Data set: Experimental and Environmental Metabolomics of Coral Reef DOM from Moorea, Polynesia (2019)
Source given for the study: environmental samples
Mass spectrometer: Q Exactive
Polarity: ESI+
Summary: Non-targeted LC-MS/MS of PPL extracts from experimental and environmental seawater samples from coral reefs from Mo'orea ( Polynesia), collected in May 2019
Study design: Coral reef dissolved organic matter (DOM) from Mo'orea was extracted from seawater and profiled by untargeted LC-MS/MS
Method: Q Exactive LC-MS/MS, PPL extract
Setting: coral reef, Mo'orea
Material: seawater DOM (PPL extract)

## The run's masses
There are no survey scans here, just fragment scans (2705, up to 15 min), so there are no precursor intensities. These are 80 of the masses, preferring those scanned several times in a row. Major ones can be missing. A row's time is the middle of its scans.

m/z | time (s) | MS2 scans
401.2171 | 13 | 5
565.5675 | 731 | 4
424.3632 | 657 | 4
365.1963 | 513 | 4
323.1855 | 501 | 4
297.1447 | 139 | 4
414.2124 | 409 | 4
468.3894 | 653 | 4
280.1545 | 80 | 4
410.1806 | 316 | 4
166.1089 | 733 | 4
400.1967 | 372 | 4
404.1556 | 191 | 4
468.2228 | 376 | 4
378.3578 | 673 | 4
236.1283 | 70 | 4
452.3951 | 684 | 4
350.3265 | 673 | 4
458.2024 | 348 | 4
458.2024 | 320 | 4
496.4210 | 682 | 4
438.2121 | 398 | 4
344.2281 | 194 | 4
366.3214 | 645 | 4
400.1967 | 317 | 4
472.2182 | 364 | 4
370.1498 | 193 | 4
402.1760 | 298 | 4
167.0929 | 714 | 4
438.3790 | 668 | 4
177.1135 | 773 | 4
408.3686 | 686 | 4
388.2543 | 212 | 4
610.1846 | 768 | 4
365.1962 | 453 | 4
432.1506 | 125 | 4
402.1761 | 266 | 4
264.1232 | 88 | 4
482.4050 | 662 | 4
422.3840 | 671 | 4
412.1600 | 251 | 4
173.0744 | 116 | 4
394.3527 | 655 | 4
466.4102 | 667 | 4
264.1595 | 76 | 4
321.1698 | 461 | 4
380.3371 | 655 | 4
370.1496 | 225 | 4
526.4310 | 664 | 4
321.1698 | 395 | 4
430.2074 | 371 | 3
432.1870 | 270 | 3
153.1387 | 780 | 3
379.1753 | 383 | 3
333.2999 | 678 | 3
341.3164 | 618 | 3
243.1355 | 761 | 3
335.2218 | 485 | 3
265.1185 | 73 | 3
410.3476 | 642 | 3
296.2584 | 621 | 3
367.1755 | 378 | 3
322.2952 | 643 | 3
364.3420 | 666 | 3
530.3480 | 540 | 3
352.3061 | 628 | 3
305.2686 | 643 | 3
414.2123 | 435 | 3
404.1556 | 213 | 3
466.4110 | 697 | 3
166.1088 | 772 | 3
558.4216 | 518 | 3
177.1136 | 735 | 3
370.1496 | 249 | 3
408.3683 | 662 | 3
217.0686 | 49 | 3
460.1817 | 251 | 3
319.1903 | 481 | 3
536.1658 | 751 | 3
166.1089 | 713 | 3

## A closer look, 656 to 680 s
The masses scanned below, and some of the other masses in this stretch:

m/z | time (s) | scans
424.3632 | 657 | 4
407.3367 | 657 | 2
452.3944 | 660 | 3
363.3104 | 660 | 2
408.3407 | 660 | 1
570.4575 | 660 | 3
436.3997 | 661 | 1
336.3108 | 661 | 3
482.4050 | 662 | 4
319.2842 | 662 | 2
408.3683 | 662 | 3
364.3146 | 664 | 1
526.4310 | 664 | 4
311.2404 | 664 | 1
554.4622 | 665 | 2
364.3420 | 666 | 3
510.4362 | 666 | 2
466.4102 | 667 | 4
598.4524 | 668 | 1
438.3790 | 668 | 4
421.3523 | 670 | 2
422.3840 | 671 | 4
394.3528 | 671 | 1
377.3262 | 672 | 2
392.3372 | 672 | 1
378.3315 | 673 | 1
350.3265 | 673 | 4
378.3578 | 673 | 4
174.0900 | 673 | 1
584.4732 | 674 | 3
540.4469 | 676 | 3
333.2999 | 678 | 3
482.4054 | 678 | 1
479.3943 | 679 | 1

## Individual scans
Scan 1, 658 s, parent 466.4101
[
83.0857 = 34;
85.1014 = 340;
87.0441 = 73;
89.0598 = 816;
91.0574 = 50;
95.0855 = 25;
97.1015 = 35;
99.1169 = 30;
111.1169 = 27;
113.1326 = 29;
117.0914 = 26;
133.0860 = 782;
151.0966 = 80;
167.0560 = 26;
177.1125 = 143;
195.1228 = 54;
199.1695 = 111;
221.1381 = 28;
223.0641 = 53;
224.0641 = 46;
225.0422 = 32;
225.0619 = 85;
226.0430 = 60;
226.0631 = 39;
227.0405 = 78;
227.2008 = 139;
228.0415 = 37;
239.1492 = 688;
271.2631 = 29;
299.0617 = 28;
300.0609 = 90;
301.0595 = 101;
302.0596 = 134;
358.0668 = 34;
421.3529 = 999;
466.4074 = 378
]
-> Tentatively CCCCCCCCCCCCCCCOCCOCCOCCOCCOCCO or a related isomer (C25H52O6, [M+NH4]+). Class: Organooxygen compounds.
Fragment ions:
85.1014: C6H13+
87.0441: C4H7O2+
151.0966: C6H15O4+
195.1228: C8H19O5+
199.1695: C12H23O2+
227.2008: C14H27O2+
239.1492: C10H23O6+
421.3529: C23H49O6+ loss of C2H7N
466.4074: precursor
Structure candidates for C25H52O6 [M+NH4]+, most likely first:
CCCCCCCCCCCCCCCOCCOCCOCCOCCOCCO, p=0.27
other, p=0.73

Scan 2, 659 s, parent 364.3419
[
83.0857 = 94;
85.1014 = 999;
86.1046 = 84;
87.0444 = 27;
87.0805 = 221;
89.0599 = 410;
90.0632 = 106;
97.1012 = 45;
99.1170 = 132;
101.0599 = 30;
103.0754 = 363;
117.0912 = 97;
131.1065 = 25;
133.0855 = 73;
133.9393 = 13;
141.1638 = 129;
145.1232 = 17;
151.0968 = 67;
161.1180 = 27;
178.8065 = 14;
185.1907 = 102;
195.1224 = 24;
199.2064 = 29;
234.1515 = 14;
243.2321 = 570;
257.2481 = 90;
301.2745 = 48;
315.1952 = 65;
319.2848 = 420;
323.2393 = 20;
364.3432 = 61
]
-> Best ion formula, uncertain: C20H46NO4+.
Fragment ions:
83.0857: C6H11+
85.1014: C6H13+
87.0805: C5H11O+
97.1012: C7H13+
99.1170: C7H15+
103.0754: C5H11O2+
117.0912: C6H13O2+
141.1638: C10H21+
151.0968: C6H15O4+
185.1907: C12H25O+
301.2745: C18H37O3+
319.2848: C18H39O4+ loss of C2H7N
364.3432: precursor

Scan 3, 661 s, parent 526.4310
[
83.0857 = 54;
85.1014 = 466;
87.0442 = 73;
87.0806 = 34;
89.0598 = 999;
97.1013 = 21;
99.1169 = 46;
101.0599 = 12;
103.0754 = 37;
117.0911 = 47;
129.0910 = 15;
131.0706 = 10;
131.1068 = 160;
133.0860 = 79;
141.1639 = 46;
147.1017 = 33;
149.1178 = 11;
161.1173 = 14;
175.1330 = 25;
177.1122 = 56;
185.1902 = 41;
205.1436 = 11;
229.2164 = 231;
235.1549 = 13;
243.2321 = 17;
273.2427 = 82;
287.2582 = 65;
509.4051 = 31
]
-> Tentatively CCCCCCCCCCOCCOCCOCCOCCOCCOCCOCCOC(C)C or a related isomer (C27H56O8, [M+NH4]+). Class: Organooxygen compounds.
Fragment ions:
83.0857: C6H11+
85.1014: C6H13+
87.0442: C4H7O2+
99.1169: C7H15+
117.0911: C6H13O2+
131.1068: C7H15O2+
141.1639: C10H21+
185.1902: C12H25O+
229.2164: C14H29O2+
273.2427: C16H33O3+
287.2582: C17H35O3+
Structure candidates for C27H56O8 [M+NH4]+, most likely first:
CCCCCCCCCCOCCOCCOCCOCCOCCOCCOCCOC(C)C, p=0.13
other, p=0.87

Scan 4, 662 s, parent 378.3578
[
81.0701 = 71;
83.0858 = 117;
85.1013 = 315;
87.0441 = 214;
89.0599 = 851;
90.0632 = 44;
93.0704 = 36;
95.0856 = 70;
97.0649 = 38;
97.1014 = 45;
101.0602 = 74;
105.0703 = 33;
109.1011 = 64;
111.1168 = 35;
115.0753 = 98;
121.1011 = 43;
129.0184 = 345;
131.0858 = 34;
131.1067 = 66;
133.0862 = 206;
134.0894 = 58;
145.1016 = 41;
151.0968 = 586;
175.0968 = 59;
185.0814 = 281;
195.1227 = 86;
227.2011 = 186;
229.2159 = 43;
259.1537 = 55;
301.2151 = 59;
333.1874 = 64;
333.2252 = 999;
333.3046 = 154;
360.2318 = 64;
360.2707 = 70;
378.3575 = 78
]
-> Best ion formula, uncertain: C21H48NO4+.
Fragment ions:
81.0701: C6H9+
83.0858: C6H11+
85.1013: C6H13+
87.0441: C4H7O2+
95.0856: C7H11+
97.1014: C7H13+
101.0602: C5H9O2+
109.1011: C8H13+
115.0753: C6H11O2+
121.1011: C9H13+
131.1067: C7H15O2+
151.0968: C6H15O4+
378.3575: precursor

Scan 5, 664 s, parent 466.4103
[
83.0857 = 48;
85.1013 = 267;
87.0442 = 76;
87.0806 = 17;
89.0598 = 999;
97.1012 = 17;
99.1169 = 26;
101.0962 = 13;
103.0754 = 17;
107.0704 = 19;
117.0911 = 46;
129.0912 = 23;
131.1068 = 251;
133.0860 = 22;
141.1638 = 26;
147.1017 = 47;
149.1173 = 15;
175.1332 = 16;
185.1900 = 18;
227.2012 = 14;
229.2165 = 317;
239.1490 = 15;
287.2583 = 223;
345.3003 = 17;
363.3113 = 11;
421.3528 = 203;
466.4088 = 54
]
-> Likely formula C25H52O6 ([M+NH4]+, ion C25H56NO6+).
Fragment ions:
83.0857: C6H11+
85.1013: C6H13+
87.0442: C4H7O2+
117.0911: C6H13O2+
131.1068: C7H15O2+
147.1017: C7H15O3+
229.2165: C14H29O2+
421.3528: C23H49O6+ loss of C2H7N
466.4088: precursor

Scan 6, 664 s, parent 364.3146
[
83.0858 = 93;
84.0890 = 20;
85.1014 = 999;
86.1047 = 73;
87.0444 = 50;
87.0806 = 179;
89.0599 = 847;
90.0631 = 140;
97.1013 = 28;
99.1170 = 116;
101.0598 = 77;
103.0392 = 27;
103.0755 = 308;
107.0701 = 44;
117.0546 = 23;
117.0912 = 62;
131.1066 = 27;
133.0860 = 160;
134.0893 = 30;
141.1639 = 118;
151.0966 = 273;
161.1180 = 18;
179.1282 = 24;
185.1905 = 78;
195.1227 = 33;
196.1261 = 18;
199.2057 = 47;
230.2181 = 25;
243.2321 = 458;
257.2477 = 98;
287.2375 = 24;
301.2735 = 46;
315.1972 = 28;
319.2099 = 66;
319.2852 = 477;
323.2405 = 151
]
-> Best ion formula, uncertain: C20H43O5+. What was isolated is the M+1 isotope of that ion.

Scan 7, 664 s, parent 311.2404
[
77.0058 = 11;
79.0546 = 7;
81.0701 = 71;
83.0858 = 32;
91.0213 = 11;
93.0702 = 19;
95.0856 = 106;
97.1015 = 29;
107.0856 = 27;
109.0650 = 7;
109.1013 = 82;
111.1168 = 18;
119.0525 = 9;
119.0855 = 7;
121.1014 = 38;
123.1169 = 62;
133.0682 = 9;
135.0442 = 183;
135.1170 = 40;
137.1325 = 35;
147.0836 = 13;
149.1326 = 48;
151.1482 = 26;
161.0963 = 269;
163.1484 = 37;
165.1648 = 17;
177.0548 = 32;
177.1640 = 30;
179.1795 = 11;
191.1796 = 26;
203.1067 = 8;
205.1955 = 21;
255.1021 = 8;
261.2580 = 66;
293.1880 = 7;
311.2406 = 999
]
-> Low-mass fragments fit 163.1484 C12H19+, 151.1482 C11H19+, 149.1326 C11H17+, 137.1325 C10H17+, 135.1170 C10H15+, 123.1169 C9H15+, 121.1014 C9H13+, 111.1168 C8H15+, 109.1013 C8H13+, 107.0856 C8H11+, 97.1015 C7H13+, 95.0856 C7H11+, 93.0702 C7H9+, 83.0858 C6H11+, 81.0701 C6H9+.

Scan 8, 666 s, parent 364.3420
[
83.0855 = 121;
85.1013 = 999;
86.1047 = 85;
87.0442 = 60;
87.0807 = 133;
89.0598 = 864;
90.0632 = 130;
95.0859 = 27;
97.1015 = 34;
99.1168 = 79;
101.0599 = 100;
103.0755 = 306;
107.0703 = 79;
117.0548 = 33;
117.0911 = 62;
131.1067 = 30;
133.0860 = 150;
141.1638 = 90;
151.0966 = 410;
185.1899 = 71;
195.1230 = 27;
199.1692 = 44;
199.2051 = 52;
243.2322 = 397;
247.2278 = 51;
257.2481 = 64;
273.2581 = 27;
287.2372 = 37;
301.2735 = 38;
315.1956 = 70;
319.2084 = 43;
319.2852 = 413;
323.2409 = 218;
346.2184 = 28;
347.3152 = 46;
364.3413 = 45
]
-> Likely formula C20H42O4 ([M+NH4]+, ion C20H46NO4+).
Fragment ions:
83.0855: C6H11+
85.1013: C6H13+
87.0442: C4H7O2+
87.0807: C5H11O+
99.1168: C7H15+
101.0599: C5H9O2+
103.0755: C5H11O2+
107.0703: C4H11O3+
117.0911: C6H13O2+
141.1638: C10H21+
151.0966: C6H15O4+
185.1899: C12H25O+
199.1692: C12H23O2+
199.2051: C13H27O+
247.2278: C14H31O3+
319.2852: C18H39O4+ loss of C2H7N
347.3152: C20H43O4+ loss of NH3
364.3413: precursor
Structure candidates for C20H42O4 [M+NH4]+, most likely first:
2-[2-(2-tetradecoxyethoxy)ethoxy]ethanol, CCCCCCCCCCCCCCOCCOCCOCCO, p=0.12
other, p=0.88

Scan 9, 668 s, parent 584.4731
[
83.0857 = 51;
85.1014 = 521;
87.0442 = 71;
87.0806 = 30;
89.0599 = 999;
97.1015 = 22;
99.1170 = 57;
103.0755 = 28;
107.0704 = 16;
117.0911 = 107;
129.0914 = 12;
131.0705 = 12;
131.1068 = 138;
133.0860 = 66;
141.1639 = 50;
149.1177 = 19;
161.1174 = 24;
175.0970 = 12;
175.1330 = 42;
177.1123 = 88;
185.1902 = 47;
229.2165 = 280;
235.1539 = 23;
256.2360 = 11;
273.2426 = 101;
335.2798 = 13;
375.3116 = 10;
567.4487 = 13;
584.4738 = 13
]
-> Tentatively CCCCCCCCCCCCCCOCCOCCOCCOCCOCCOCCOCCOCCO or a related isomer (C30H62O9, [M+NH4]+). Class: Organooxygen compounds.
Fragment ions:
83.0857: C6H11+
85.1014: C6H13+
87.0442: C4H7O2+
89.0599: C4H9O2+
99.1170: C7H15+
117.0911: C6H13O2+
131.1068: C7H15O2+
133.0860: C6H13O3+
141.1639: C10H21+
175.1330: C9H19O3+
177.1123: C8H17O4+
185.1902: C12H25O+
229.2165: C14H29O2+
273.2426: C16H33O3+
584.4738: precursor

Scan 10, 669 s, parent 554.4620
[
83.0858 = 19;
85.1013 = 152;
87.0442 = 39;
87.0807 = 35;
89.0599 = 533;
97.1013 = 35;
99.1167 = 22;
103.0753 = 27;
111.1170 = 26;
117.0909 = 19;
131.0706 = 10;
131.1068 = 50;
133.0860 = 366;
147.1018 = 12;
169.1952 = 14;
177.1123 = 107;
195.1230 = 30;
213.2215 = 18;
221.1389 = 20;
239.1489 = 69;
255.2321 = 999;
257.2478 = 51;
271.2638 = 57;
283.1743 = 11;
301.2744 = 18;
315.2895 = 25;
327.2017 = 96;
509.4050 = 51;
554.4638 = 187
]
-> Likely formula C29H60O8 ([M+NH4]+, ion C29H64NO8+).
Fragment ions:
85.1013: C6H13+
131.1068: C7H15O2+
239.1489: C10H23O6+
255.2321: C16H31O2+
257.2478: C16H33O2+
271.2638: C17H35O2+
327.2017: C14H31O8+
509.4050: C27H57O8+ loss of C2H7N
554.4638: precursor
Structure candidates for C29H60O8 [M+NH4]+, most likely first:
CCCCCCCCCCCCOCCOCCOCCOCCOCCOCCOCCOC(C)C, p=0.05
CCCCCCCCCCCCCCCOCCOCCOCCOCCOCCOCCOCCO, p=0.05
other, p=0.90

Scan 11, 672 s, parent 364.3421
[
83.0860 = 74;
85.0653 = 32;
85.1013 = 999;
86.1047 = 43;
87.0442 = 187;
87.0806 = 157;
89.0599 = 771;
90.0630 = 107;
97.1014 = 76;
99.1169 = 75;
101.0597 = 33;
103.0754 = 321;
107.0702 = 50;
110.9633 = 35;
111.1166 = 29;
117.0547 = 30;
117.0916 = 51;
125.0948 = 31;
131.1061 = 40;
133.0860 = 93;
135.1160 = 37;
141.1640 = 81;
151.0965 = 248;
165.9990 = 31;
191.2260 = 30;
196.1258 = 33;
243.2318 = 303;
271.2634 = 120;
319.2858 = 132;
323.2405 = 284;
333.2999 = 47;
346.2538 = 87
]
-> Likely formula C20H42O4 ([M+NH4]+, ion C20H46NO4+).
Fragment ions:
83.0860: C6H11+
85.1013: C6H13+
87.0442: C4H7O2+
87.0806: C5H11O+
97.1014: C7H13+
99.1169: C7H15+
103.0754: C5H11O2+
107.0702: C4H11O3+
117.0916: C6H13O2+
131.1061: C7H15O2+
141.1640: C10H21+
151.0965: C6H15O4+
271.2634: C17H35O2+
333.2999: C19H41O4+ loss of CH5N
Structure candidates for C20H42O4 [M+NH4]+, most likely first:
2-[2-(2-tetradecoxyethoxy)ethoxy]ethanol, CCCCCCCCCCCCCCOCCOCCOCCO, p=0.11
other, p=0.89

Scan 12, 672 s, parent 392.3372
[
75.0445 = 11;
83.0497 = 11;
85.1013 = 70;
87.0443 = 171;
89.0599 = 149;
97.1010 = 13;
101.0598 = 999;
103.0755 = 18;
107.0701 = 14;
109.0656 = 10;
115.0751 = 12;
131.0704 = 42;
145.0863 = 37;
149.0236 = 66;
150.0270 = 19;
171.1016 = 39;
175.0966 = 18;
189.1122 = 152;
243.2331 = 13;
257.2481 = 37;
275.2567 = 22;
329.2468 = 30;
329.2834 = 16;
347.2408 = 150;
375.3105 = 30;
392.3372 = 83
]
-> Likely formula C21H42O5 ([M+NH4]+, ion C21H46NO5+).
Fragment ions:
85.1013: C6H13+
87.0443: C4H7O2+
101.0598: C5H9O2+
131.0704: C6H11O3+
189.1122: C9H17O4+
392.3372: precursor

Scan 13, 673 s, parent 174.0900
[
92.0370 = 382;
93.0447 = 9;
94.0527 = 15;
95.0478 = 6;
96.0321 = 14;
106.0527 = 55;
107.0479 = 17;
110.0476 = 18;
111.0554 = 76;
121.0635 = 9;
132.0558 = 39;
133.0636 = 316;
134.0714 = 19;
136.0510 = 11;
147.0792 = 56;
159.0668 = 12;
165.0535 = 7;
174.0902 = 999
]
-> Losses from the precursor: HCN to 147.0792. Low-mass fragments fit 132.0558 C7H6N3+.

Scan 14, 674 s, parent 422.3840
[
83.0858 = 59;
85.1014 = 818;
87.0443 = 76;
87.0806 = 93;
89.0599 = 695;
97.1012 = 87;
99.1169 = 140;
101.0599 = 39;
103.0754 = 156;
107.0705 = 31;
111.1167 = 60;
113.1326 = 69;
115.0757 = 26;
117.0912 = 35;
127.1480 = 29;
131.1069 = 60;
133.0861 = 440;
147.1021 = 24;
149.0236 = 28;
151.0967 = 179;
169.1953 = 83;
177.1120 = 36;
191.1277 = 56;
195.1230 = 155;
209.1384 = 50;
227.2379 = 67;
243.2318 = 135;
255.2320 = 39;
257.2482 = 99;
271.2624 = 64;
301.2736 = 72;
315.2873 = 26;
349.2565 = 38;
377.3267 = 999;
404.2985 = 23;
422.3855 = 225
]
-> Likely formula C23H48O5 ([M+NH4]+, ion C23H52NO5+).
Fragment ions:
83.0858: C6H11+
85.1014: C6H13+
87.0443: C4H7O2+
87.0806: C5H11O+
97.1012: C7H13+
99.1169: C7H15+
103.0754: C5H11O2+
111.1167: C8H15+
113.1326: C8H17+
131.1069: C7H15O2+
151.0967: C6H15O4+
169.1953: C12H25+
191.1277: C9H19O4+
195.1230: C8H19O5+
209.1384: C9H21O5+
227.2379: C15H31O+
377.3267: C21H45O5+ loss of C2H7N
422.3855: precursor
Structure candidates for C23H48O5 [M+NH4]+, most likely first:
2-[2-[2-(2-pentadecoxyethoxy)ethoxy]ethoxy]ethanol, CCCCCCCCCCCCCCCOCCOCCOCCOCCO, p=0.17
other, p=0.83

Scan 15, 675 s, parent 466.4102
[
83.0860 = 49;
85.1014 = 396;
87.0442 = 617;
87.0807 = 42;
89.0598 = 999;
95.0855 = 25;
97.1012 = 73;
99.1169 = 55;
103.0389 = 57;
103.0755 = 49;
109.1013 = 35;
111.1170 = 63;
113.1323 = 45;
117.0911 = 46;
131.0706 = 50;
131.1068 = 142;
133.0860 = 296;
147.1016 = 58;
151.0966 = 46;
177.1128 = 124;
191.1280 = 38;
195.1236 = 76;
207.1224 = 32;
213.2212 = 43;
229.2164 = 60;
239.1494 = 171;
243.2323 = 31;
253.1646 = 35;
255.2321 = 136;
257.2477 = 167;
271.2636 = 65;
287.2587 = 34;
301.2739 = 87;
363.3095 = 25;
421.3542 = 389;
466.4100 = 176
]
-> Tentatively CCCCCCCCCCCCCCCOCCOCCOCCOCCOCCO or a related isomer (C25H52O6, [M+NH4]+). Class: Organooxygen compounds.
Fragment ions:
83.0860: C6H11+
85.1014: C6H13+
87.0442: C4H7O2+
87.0807: C5H11O+
97.1012: C7H13+
99.1169: C7H15+
103.0389: C4H7O3+
103.0755: C5H11O2+
111.1170: C8H15+
113.1323: C8H17+
117.0911: C6H13O2+
131.0706: C6H11O3+
131.1068: C7H15O2+
147.1016: C7H15O3+
151.0966: C6H15O4+
195.1236: C8H19O5+
213.2212: C14H29O+
229.2164: C14H29O2+
239.1494: C10H23O6+
255.2321: C16H31O2+
466.4100: precursor
Structure candidates for C25H52O6 [M+NH4]+, most likely first:
CCCCCCCCCCCCCCCOCCOCCOCCOCCOCCO, p=0.44
other, p=0.56

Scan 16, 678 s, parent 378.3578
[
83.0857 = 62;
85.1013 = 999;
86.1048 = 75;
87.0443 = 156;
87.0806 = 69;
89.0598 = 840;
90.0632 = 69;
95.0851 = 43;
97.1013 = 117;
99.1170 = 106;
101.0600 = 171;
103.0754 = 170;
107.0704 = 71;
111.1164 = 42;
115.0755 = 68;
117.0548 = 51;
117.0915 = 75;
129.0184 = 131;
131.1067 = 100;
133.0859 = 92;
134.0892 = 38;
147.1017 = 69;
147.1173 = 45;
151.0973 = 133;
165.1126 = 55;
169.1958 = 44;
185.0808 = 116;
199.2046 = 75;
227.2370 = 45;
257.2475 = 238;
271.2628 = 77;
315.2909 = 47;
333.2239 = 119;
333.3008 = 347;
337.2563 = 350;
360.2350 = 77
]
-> Tentatively 2-[2-(2-pentadecoxyethoxy)ethoxy]ethanol, CCCCCCCCCCCCCCCOCCOCCOCCO or a related isomer (C21H44O4, [M+NH4]+). Class: Organooxygen compounds.
Fragment ions:
83.0857: C6H11+
85.1013: C6H13+
87.0443: C4H7O2+
87.0806: C5H11O+
95.0851: C7H11+
97.1013: C7H13+
99.1170: C7H15+
101.0600: C5H9O2+
103.0754: C5H11O2+
107.0704: C4H11O3+
111.1164: C8H15+
115.0755: C6H11O2+
117.0548: C5H9O3+
117.0915: C6H13O2+
131.1067: C7H15O2+
147.1017: C7H15O3+
147.1173: C11H15+
151.0973: C6H15O4+
165.1126: C7H17O4+
169.1958: C12H25+
333.3008: C19H41O4+ loss of C2H7N
Structure candidates for C21H44O4 [M+NH4]+, most likely first:
2-[2-(2-pentadecoxyethoxy)ethoxy]ethanol, CCCCCCCCCCCCCCCOCCOCCOCCO, p=0.28
other, p=0.72

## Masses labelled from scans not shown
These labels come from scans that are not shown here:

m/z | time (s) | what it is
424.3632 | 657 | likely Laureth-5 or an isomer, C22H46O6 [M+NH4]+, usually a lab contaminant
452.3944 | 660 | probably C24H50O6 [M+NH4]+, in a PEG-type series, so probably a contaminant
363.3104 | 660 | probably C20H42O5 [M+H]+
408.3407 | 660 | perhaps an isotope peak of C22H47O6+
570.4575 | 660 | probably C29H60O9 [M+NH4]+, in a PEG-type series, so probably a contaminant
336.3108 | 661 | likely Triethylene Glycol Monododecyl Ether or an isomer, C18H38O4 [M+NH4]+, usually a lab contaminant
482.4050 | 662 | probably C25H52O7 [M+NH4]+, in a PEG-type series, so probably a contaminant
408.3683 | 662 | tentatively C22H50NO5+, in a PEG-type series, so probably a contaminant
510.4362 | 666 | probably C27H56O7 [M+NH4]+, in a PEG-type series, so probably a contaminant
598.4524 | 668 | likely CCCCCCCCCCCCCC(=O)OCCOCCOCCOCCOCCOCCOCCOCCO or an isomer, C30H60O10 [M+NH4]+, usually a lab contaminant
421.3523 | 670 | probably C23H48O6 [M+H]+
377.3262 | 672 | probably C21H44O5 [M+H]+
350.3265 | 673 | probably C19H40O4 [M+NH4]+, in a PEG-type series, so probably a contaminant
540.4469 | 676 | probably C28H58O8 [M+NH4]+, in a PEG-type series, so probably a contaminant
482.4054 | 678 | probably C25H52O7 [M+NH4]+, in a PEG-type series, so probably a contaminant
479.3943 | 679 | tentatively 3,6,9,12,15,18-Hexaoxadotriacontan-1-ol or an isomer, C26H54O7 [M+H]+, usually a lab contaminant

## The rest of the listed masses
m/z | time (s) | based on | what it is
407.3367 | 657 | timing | probably [M+H]+ of the molecule that gives 424.3632 (likely Laureth-5 or an isomer), usually a lab contaminant
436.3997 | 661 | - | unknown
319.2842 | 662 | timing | probably [M+H]+ of the molecule that gives 336.3108 (likely Triethylene Glycol Monododecyl Ether or an isomer), usually a lab contaminant
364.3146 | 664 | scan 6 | perhaps an isotope peak of C20H43O5+
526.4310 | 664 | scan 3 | tentatively CCCCCCCCCCOCCOCCOCCOCCOCCOCCOCCOC(C)C or an isomer, C27H56O8 [M+NH4]+, usually a lab contaminant
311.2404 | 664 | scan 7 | unknown
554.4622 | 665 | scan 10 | probably C29H60O8 [M+NH4]+, in a PEG-type series, so probably a contaminant
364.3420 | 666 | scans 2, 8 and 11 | probably C20H42O4 [M+NH4]+, in a PEG-type series, so probably a contaminant
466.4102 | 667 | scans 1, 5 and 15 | tentatively CCCCCCCCCCCCCCCOCCOCCOCCOCCOCCO or an isomer, C25H52O6 [M+NH4]+, usually a lab contaminant
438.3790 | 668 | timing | probably [M+NH4]+ of the molecule that gives 421.3523 (C23H48O6)
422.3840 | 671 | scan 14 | probably C23H48O5 [M+NH4]+, in a PEG-type series, so probably a contaminant
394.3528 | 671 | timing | probably [M+NH4]+ of the molecule that gives 377.3262 (C21H44O5)
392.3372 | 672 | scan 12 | probably C21H42O5 [M+NH4]+
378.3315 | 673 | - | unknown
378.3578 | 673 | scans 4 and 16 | tentatively 2-[2-(2-pentadecoxyethoxy)ethoxy]ethanol or an isomer, C21H44O4 [M+NH4]+, usually a lab contaminant
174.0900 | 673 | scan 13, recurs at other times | unknown (perhaps background, or a peak's tail)
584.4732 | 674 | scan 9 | tentatively CCCCCCCCCCCCCCOCCOCCOCCOCCOCCOCCOCCOCCO or an isomer, C30H62O9 [M+NH4]+, usually a lab contaminant
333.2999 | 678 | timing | probably [M+H]+ of the molecule that gives 350.3265 (C19H40O4), in a PEG-type series, so probably a contaminant

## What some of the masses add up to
- At 657 s, 2 masses probably come from one molecule, likely Laureth-5 or an isomer (C22H46O6), usually a lab contaminant: 424.3632 [M+NH4]+ and 407.3367 [M+H]+.
- At 661 s, 2 masses probably come from one molecule, likely Triethylene Glycol Monododecyl Ether or an isomer (C18H38O4), usually a lab contaminant: 336.3108 [M+NH4]+ and 319.2842 [M+H]+.
- At 670 s, 2 masses probably come from one molecule, C23H48O6: 421.3523 [M+H]+ and 438.3790 [M+NH4]+.
- At 672 s, 2 masses probably come from one molecule, C21H44O5: 377.3262 [M+H]+ and 394.3528 [M+NH4]+.
- At 673 s, 2 masses probably come from one molecule, C19H40O4, in a PEG-type series, so probably a contaminant: 350.3265 [M+NH4]+ and 333.2999 [M+H]+.